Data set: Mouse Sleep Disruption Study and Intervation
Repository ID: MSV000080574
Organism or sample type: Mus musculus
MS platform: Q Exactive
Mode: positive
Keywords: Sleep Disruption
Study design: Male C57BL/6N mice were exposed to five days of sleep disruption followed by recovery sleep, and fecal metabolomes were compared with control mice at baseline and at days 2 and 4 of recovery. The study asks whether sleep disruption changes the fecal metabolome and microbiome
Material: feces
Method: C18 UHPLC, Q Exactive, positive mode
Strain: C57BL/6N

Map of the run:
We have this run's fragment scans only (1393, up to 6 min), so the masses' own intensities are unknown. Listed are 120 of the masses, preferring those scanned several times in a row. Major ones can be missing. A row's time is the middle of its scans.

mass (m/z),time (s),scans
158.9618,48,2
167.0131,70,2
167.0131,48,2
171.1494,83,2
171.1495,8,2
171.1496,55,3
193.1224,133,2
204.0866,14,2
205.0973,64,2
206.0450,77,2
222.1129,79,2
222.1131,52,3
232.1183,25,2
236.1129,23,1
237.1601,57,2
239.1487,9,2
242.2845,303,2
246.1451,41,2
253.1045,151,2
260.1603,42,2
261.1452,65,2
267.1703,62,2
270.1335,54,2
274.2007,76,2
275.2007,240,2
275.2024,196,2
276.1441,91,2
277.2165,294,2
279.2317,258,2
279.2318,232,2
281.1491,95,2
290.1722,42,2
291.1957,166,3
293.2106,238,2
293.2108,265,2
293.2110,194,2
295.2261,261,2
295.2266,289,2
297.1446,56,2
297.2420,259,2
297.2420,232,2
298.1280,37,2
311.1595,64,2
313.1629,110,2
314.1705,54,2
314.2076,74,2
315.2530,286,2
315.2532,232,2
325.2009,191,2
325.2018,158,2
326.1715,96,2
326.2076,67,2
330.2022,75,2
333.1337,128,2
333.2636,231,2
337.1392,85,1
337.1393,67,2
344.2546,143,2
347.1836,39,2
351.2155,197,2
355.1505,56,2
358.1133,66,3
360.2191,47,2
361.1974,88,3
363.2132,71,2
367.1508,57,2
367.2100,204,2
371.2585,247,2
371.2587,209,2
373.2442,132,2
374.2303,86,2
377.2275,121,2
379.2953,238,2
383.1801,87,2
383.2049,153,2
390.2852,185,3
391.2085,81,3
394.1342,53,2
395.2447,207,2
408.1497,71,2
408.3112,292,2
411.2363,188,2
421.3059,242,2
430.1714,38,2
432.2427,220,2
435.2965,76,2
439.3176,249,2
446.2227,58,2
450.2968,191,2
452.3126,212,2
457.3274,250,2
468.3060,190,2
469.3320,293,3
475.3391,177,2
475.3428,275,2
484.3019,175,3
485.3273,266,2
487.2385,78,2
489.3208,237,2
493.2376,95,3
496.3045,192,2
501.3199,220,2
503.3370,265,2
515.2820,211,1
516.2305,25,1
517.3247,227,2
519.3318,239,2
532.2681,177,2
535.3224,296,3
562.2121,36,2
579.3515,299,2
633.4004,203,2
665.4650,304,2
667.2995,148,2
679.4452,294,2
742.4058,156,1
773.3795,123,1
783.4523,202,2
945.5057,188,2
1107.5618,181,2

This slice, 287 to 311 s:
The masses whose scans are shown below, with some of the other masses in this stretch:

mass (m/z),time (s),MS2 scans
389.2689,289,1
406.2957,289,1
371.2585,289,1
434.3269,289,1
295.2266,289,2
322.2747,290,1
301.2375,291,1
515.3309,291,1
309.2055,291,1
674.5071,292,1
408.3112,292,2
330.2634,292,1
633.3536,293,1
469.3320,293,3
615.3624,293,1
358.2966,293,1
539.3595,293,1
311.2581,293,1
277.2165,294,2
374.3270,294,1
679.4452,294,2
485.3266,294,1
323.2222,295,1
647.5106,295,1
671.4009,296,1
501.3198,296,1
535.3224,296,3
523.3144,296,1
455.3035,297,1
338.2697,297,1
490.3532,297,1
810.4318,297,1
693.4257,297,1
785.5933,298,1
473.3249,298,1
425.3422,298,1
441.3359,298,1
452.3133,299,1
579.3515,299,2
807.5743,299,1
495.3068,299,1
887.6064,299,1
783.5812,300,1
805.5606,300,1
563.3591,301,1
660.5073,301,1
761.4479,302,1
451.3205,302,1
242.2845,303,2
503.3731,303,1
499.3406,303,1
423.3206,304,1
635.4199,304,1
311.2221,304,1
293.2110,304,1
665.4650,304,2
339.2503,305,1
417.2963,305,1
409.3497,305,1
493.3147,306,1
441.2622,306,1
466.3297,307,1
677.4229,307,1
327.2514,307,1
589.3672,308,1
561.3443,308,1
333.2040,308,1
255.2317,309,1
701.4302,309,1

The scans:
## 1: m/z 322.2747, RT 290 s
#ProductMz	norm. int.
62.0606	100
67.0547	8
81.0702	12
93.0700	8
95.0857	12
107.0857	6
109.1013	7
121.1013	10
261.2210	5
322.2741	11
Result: A weak lead: NAE 18:3, C20H35NO2, [M+H]+. Confidence 0.97.
Fragment ions:
62.0606: C2H8NO+
67.0547: C5H7+
81.0702: C6H9+
93.0700: C7H9+
95.0857: C7H11+
107.0857: C8H11+
109.1013: C8H13+
261.2210: C18H29O+
322.2741: C20H36NO2+ (precursor)

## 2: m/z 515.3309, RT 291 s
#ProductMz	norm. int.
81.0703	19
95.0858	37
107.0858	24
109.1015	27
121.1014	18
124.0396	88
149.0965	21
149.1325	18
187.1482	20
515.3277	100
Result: Small ions: 149.1325 C11H17+, 149.0965 C10H13O+, 124.0396 C6H6NO2+, 109.1015 C8H13+, 107.0858 C8H11+, 95.0858 C7H11+, 81.0703 C6H9+. Formula candidates: C30H47N2O3S+, score 0.20. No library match.

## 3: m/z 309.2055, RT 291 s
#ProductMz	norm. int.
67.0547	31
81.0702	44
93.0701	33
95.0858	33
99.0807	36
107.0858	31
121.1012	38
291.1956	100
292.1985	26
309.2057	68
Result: A weak lead: FA 18:4;O2, C18H28O4, [M+H]+. Confidence 0.57.
Fragment ions:
67.0547: C5H7+
81.0702: C6H9+
93.0701: C7H9+
95.0858: C7H11+
99.0807: C6H11O+
107.0858: C8H11+
291.1956: C18H27O3+
309.2057: C18H29O4+ (precursor)

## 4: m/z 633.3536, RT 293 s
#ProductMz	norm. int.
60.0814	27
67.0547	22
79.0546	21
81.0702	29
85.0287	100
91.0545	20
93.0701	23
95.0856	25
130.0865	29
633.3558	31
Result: Small ions: 130.0865 C6H12NO2+, 95.0856 C7H11+, 93.0701 C7H9+, 91.0545 C7H7+, 85.0287 C4H5O2+, 81.0702 C6H9+, 79.0546 C6H7+, 67.0547 C5H7+, 60.0814 C3H10N+. No confident formula. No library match.

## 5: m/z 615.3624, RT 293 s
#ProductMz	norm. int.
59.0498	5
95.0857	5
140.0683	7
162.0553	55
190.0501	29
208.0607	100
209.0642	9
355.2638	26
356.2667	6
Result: Ion formula probably C34H51N2O8+. Confidence 0.65.
Fragment ions:
59.0498: C3H7O+
95.0857: C7H11+
162.0553: C9H8NO2+
190.0501: C10H8NO3+
208.0607: C10H10NO4+
355.2638: C24H35O2+

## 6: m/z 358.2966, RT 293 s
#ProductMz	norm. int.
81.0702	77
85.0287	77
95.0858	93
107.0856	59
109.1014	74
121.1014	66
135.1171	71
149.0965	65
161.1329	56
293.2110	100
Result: Ion formula probably C20H40NO4+. Confidence 0.50.
Fragment ions:
81.0702: C6H9+
85.0287: C4H5O2+
95.0858: C7H11+
107.0856: C8H11+
109.1014: C8H13+
135.1171: C10H15+
149.0965: C10H13O+
161.1329: C12H17+

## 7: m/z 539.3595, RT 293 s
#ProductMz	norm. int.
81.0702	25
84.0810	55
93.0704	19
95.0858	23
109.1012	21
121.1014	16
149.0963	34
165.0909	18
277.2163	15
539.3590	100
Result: Small ions: 149.0963 C10H13O+, 109.1012 C8H13+, 95.0858 C7H11+, 93.0704 C7H9+, 84.0810 C5H10N+, 81.0702 C6H9+. No confident formula. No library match.

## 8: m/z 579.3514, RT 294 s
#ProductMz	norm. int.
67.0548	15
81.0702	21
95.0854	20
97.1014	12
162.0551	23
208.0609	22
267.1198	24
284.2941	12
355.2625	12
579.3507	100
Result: Small ions: 97.1014 C7H13+, 95.0854 C7H11+, 81.0702 C6H9+, 67.0548 C5H7+. No confident formula. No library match.

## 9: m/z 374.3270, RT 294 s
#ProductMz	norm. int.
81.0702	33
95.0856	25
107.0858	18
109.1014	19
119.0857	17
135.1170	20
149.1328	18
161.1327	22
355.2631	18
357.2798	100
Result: Ion formula probably C21H44NO4+. This ion alone may not settle the call. Confidence 0.64.
Fragment ions:
81.0702: C6H9+
95.0856: C7H11+
107.0858: C8H11+
109.1014: C8H13+
119.0857: C9H11+
135.1170: C10H15+
149.1328: C11H17+
161.1327: C12H17+

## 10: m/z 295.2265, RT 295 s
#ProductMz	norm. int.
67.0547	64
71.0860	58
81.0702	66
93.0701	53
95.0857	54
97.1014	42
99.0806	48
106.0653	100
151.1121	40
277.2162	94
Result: The ion is C18H31O3+. Confidence 1.00.
Fragment ions:
67.0547: C5H7+
71.0860: C5H11+
81.0702: C6H9+
93.0701: C7H9+
95.0857: C7H11+
97.1014: C7H13+
99.0806: C6H11O+
151.1121: C10H15O+
277.2162: C18H29O2+

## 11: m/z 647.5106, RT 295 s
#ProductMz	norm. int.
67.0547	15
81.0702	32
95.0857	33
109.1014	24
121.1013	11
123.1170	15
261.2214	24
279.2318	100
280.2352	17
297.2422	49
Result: Ion formula probably C36H71O9+. This ion alone may not settle the call. Confidence 0.81.
Fragment ions:
67.0547: C5H7+
81.0702: C6H9+
95.0857: C7H11+
109.1014: C8H13+
123.1170: C9H15+
261.2214: C18H29O+
279.2318: C18H31O2+
297.2422: C18H33O3+

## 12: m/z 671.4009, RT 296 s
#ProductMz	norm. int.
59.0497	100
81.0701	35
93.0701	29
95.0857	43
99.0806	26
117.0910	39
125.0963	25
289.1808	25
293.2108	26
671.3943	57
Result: Small ions: 125.0963 C8H13O+, 99.0806 C6H11O+, 95.0857 C7H11+, 93.0701 C7H9+, 81.0701 C6H9+, 59.0497 C3H7O+. No confident formula. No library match.

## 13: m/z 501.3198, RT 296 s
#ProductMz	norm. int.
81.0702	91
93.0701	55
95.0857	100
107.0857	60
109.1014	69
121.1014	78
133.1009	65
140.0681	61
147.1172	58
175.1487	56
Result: The ion is C30H45O6+. A better scan would help confirm this. Confidence 0.94.
Fragment ions:
81.0702: C6H9+
93.0701: C7H9+
95.0857: C7H11+
107.0857: C8H11+
109.1014: C8H13+
133.1009: C10H13+
147.1172: C11H15+
175.1487: C13H19+

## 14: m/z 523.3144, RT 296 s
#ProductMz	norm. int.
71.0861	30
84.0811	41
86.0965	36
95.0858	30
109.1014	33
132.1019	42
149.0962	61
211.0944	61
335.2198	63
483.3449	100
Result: Small ions: 109.1014 C8H13+, 95.0858 C7H11+, 86.0965 C5H12N+, 84.0811 C5H10N+, 71.0861 C5H11+. No confident formula. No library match.

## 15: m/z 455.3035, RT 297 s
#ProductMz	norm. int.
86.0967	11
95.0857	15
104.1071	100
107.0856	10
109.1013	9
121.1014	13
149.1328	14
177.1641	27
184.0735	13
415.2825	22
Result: Small ions: 149.1328 C11H17+, 109.1013 C8H13+, 107.0856 C8H11+, 104.1071 C5H14NO+, 95.0857 C7H11+, 86.0967 C5H12N+. No confident formula. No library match.

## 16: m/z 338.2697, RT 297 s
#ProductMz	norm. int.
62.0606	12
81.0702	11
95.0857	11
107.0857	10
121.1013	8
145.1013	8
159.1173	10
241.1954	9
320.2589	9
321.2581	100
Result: Ion formula probably C20H36NO3+. A better scan would help confirm this. Some main peaks are unassigned, so the spectrum may be mixed.

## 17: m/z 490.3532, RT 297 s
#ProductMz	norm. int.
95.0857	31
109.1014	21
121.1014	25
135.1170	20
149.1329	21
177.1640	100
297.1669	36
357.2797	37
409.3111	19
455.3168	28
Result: C29H48NO5+; most likely C29H44O5 as [M+NH4]+. No structure assigned. Confidence 0.88.
Fragment ions:
95.0857: C7H11+
109.1014: C8H13+
135.1170: C10H15+
149.1329: C11H17+
177.1640: C13H21+
357.2797: C24H37O2+
409.3111: C28H41O2+
455.3168: C29H43O4+

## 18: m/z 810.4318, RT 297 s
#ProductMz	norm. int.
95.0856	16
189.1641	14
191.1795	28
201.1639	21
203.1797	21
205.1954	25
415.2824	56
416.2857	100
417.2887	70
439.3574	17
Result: Ion formula probably C41H64NO15+. Confidence 0.68.
Fragment ions:
95.0856: C7H11+
189.1641: C14H21+
191.1795: C14H23+
201.1639: C15H21+
203.1797: C15H23+
205.1954: C15H25+
415.2824: C26H39O4+
417.2887: C25H39NO4+•
439.3574: C30H47O2+

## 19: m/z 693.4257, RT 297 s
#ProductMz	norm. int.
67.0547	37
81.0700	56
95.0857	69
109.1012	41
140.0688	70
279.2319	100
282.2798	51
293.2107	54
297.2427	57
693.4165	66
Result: Small ions: 109.1012 C8H13+, 95.0857 C7H11+, 81.0700 C6H9+, 67.0547 C5H7+. No confident formula. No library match.

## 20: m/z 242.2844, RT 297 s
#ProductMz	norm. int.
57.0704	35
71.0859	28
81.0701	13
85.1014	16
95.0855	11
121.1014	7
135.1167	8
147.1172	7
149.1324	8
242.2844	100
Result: Ion formula probably C16H36N+. A better scan would help confirm this.

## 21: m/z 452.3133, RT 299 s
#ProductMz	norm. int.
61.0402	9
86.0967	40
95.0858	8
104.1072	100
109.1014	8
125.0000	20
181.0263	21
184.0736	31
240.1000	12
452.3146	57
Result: C22H47NO6P+; most likely C22H46NO6P as [M+H]+. No structure assigned. Confidence 0.93.
Fragment ions:
86.0967: C5H12N+
95.0858: C7H11+
104.1072: C5H14NO+
109.1014: C8H13+
125.0000: C2H6O4P+
181.0263: C5H10O5P+
184.0736: C5H15NO4P+
240.1000: C8H19NO5P+
452.3146: C22H47NO6P+ (precursor)

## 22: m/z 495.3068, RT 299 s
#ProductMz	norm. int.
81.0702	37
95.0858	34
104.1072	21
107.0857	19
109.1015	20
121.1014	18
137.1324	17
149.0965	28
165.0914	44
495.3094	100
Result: Elutes with scan 17, and together they fit one molecule, C29H44O5, as [M+NH4]+ there and [M+Na]+ here. From this scan alone: Small ions: 149.0965 C10H13O+, 137.1324 C10H17+, 109.1015 C8H13+, 107.0857 C8H11+, 104.1072 C5H14NO+, 95.0858 C7H11+, 81.0702 C6H9+. Formula candidates: C26H43N2O7+, score 0.34. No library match.

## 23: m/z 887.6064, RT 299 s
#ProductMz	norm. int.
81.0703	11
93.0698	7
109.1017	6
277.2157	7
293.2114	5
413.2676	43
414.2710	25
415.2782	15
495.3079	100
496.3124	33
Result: Small ions: 109.1017 C8H13+, 93.0698 C7H9+, 81.0703 C6H9+. No confident formula. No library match.

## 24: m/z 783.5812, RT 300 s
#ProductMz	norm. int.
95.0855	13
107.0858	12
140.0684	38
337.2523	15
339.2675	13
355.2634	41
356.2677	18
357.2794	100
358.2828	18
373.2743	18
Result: Ion formula probably C48H79O8+. Confidence 0.58.
Fragment ions:
95.0855: C7H11+
107.0858: C8H11+
337.2523: C24H33O+
339.2675: C24H35O+
355.2634: C24H35O2+
357.2794: C24H37O2+
373.2743: C24H37O3+
Ranked candidates for C48H78O8 [M+H]+:
0.08 CC(CCC(=O)O)C1CCC2C3C(O)CC4CC(OC(=O)CCC(C)C5CCC6C7C(O)CC8CC(O)CCC8(C)C7CC(O)C56C)CCC4(C)C3CCC12C
0.03 CC(CCC(=O)OC1CCC2(C)C(C1)CC(O)C1C2CC(O)C2(C)C(C(C)CCC(=O)O)CCC12)C1CCC2C3CCC4CC(O)CCC4(C)C3CC(O)C12C
0.89 something else

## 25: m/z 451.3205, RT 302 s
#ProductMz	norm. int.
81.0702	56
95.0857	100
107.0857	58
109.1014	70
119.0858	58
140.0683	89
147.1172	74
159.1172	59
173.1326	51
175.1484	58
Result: The ion is C30H43O3+. Confidence 1.00.
Fragment ions:
81.0702: C6H9+
95.0857: C7H11+
107.0857: C8H11+
109.1014: C8H13+
119.0858: C9H11+
147.1172: C11H15+
159.1172: C12H15+
173.1326: C13H17+
175.1484: C13H19+

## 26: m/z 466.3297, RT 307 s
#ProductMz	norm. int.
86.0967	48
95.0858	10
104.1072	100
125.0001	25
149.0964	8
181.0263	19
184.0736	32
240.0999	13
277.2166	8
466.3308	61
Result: [M+H]+ of LPC O-15:1, C23H48NO6P. Confidence 0.92.
Fragment ions:
86.0967: C5H12N+
95.0858: C7H11+
104.1072: C5H14NO+
125.0001: C2H6O4P+
149.0964: C10H13O+
181.0263: C5H10O5P+
184.0736: C5H15NO4P+
240.0999: C8H19NO5P+
466.3308: C23H49NO6P+ (precursor)

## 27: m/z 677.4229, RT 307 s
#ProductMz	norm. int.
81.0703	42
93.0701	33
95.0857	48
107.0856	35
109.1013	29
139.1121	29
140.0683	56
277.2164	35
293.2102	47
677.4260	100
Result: Small ions: 139.1121 C9H15O+, 109.1013 C8H13+, 107.0856 C8H11+, 95.0857 C7H11+, 93.0701 C7H9+, 81.0703 C6H9+. No confident formula. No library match.

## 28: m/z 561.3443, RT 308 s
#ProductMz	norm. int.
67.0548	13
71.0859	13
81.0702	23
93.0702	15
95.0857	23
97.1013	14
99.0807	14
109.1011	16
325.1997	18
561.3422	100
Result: Ion formula probably C32H49O8+. Confidence 0.80.
Fragment ions:
67.0548: C5H7+
71.0859: C5H11+
81.0702: C6H9+
93.0702: C7H9+
95.0857: C7H11+
97.1013: C7H13+
99.0807: C6H11O+
109.1011: C8H13+
325.1997: C18H29O5+
561.3422: C32H49O8+ (precursor)

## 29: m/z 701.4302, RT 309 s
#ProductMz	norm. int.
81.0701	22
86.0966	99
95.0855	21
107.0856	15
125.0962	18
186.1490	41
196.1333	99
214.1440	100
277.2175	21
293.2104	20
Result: Ion formula probably C34H61N4O11+. A better scan would help confirm this. Confidence 0.71.
Fragment ions:
81.0701: C6H9+
86.0966: C5H12N+
95.0855: C7H11+
107.0856: C8H11+
125.0962: C8H13O+
186.1490: C10H20NO2+
196.1333: C11H18NO2+
214.1440: C11H20NO3+
277.2175: C18H29O2+
293.2104: C18H29O3+

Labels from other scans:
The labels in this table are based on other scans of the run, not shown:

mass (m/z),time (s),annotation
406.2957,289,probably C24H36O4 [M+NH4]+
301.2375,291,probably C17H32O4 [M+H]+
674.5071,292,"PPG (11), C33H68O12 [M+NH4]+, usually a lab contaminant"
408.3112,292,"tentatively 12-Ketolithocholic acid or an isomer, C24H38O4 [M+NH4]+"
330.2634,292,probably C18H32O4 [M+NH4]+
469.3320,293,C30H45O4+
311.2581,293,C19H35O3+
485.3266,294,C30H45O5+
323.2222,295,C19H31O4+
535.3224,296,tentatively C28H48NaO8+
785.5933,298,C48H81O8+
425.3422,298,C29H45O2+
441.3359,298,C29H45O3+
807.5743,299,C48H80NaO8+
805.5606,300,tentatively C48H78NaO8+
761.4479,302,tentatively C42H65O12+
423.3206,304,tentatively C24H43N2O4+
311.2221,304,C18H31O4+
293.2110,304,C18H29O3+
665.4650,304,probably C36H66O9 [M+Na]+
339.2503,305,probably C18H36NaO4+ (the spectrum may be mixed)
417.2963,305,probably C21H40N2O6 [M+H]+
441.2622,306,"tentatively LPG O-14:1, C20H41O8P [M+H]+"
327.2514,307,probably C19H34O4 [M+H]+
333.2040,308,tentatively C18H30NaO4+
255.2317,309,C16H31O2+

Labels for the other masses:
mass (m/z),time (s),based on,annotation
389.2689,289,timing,probably [M+H]+ of the molecule that gives 406.2957 (C24H36O4)
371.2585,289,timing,probably [M+H-H2O]+ of the molecule that gives 406.2957 (C24H36O4)
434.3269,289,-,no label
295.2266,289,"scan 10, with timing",probably [M+H-H2O]+ of the molecule that gives 330.2634 (C18H32O4)
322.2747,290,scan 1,"tentatively NAE 18:3, C20H35NO2 [M+H]+"
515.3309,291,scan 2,no label
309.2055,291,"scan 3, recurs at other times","tentatively FA 18:4;O2, C18H28O4 [M+H]+ (perhaps background, or a peak's tail)"
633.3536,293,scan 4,no label
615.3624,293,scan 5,tentatively C34H51N2O8+
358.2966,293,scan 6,tentatively C20H40NO4+
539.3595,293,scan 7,no label
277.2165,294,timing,probably [M+H-2H2O]+ of the molecule that gives 330.2634 (C18H32O4)
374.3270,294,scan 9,tentatively C21H44NO4+
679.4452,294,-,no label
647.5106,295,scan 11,tentatively C36H71O9+
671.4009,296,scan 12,no label
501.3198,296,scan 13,probably C30H45O6+
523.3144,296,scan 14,no label
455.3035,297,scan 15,no label
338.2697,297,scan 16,tentatively C20H36NO3+ (the spectrum may be mixed)
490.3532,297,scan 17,probably C29H44O5 [M+NH4]+
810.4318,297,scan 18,tentatively C41H64NO15+
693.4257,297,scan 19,no label
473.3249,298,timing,probably [M+H]+ of the molecule that gives 490.3532 (C29H44O5)
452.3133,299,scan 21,probably C22H46NO6P [M+H]+
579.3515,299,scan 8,no label
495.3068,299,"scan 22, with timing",probably [M+Na]+ of the molecule that gives 490.3532 (C29H44O5)
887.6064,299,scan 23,no label
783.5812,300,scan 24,tentatively C48H79O8+
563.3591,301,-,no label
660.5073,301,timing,probably [M+NH4]+ of the molecule that gives 665.4650 (C36H66O9)
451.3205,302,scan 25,C30H43O3+
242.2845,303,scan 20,tentatively C16H36N+
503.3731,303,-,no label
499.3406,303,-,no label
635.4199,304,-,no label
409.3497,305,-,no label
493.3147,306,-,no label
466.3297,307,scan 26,"LPC O-15:1, C23H48NO6P [M+H]+"
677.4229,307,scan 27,no label
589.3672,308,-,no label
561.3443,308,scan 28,tentatively C32H49O8+
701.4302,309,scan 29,tentatively C34H61N4O11+

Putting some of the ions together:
- At 289 s, 3 masses probably come from one molecule, C24H36O4: 406.2957 [M+NH4]+, 389.2689 [M+H]+ and 371.2585 [M+H-H2O]+.
- At 292 s, 3 masses probably come from one molecule, C18H32O4: 330.2634 [M+NH4]+, 295.2266 [M+H-H2O]+ and 277.2165 [M+H-2H2O]+.
- At 297 s, 3 masses probably come from one molecule, C29H44O5: 490.3532 [M+NH4]+, 473.3249 [M+H]+ and 495.3068 [M+Na]+.
- At 304 s, 2 masses probably come from one molecule, C36H66O9: 665.4650 [M+Na]+ and 660.5073 [M+NH4]+.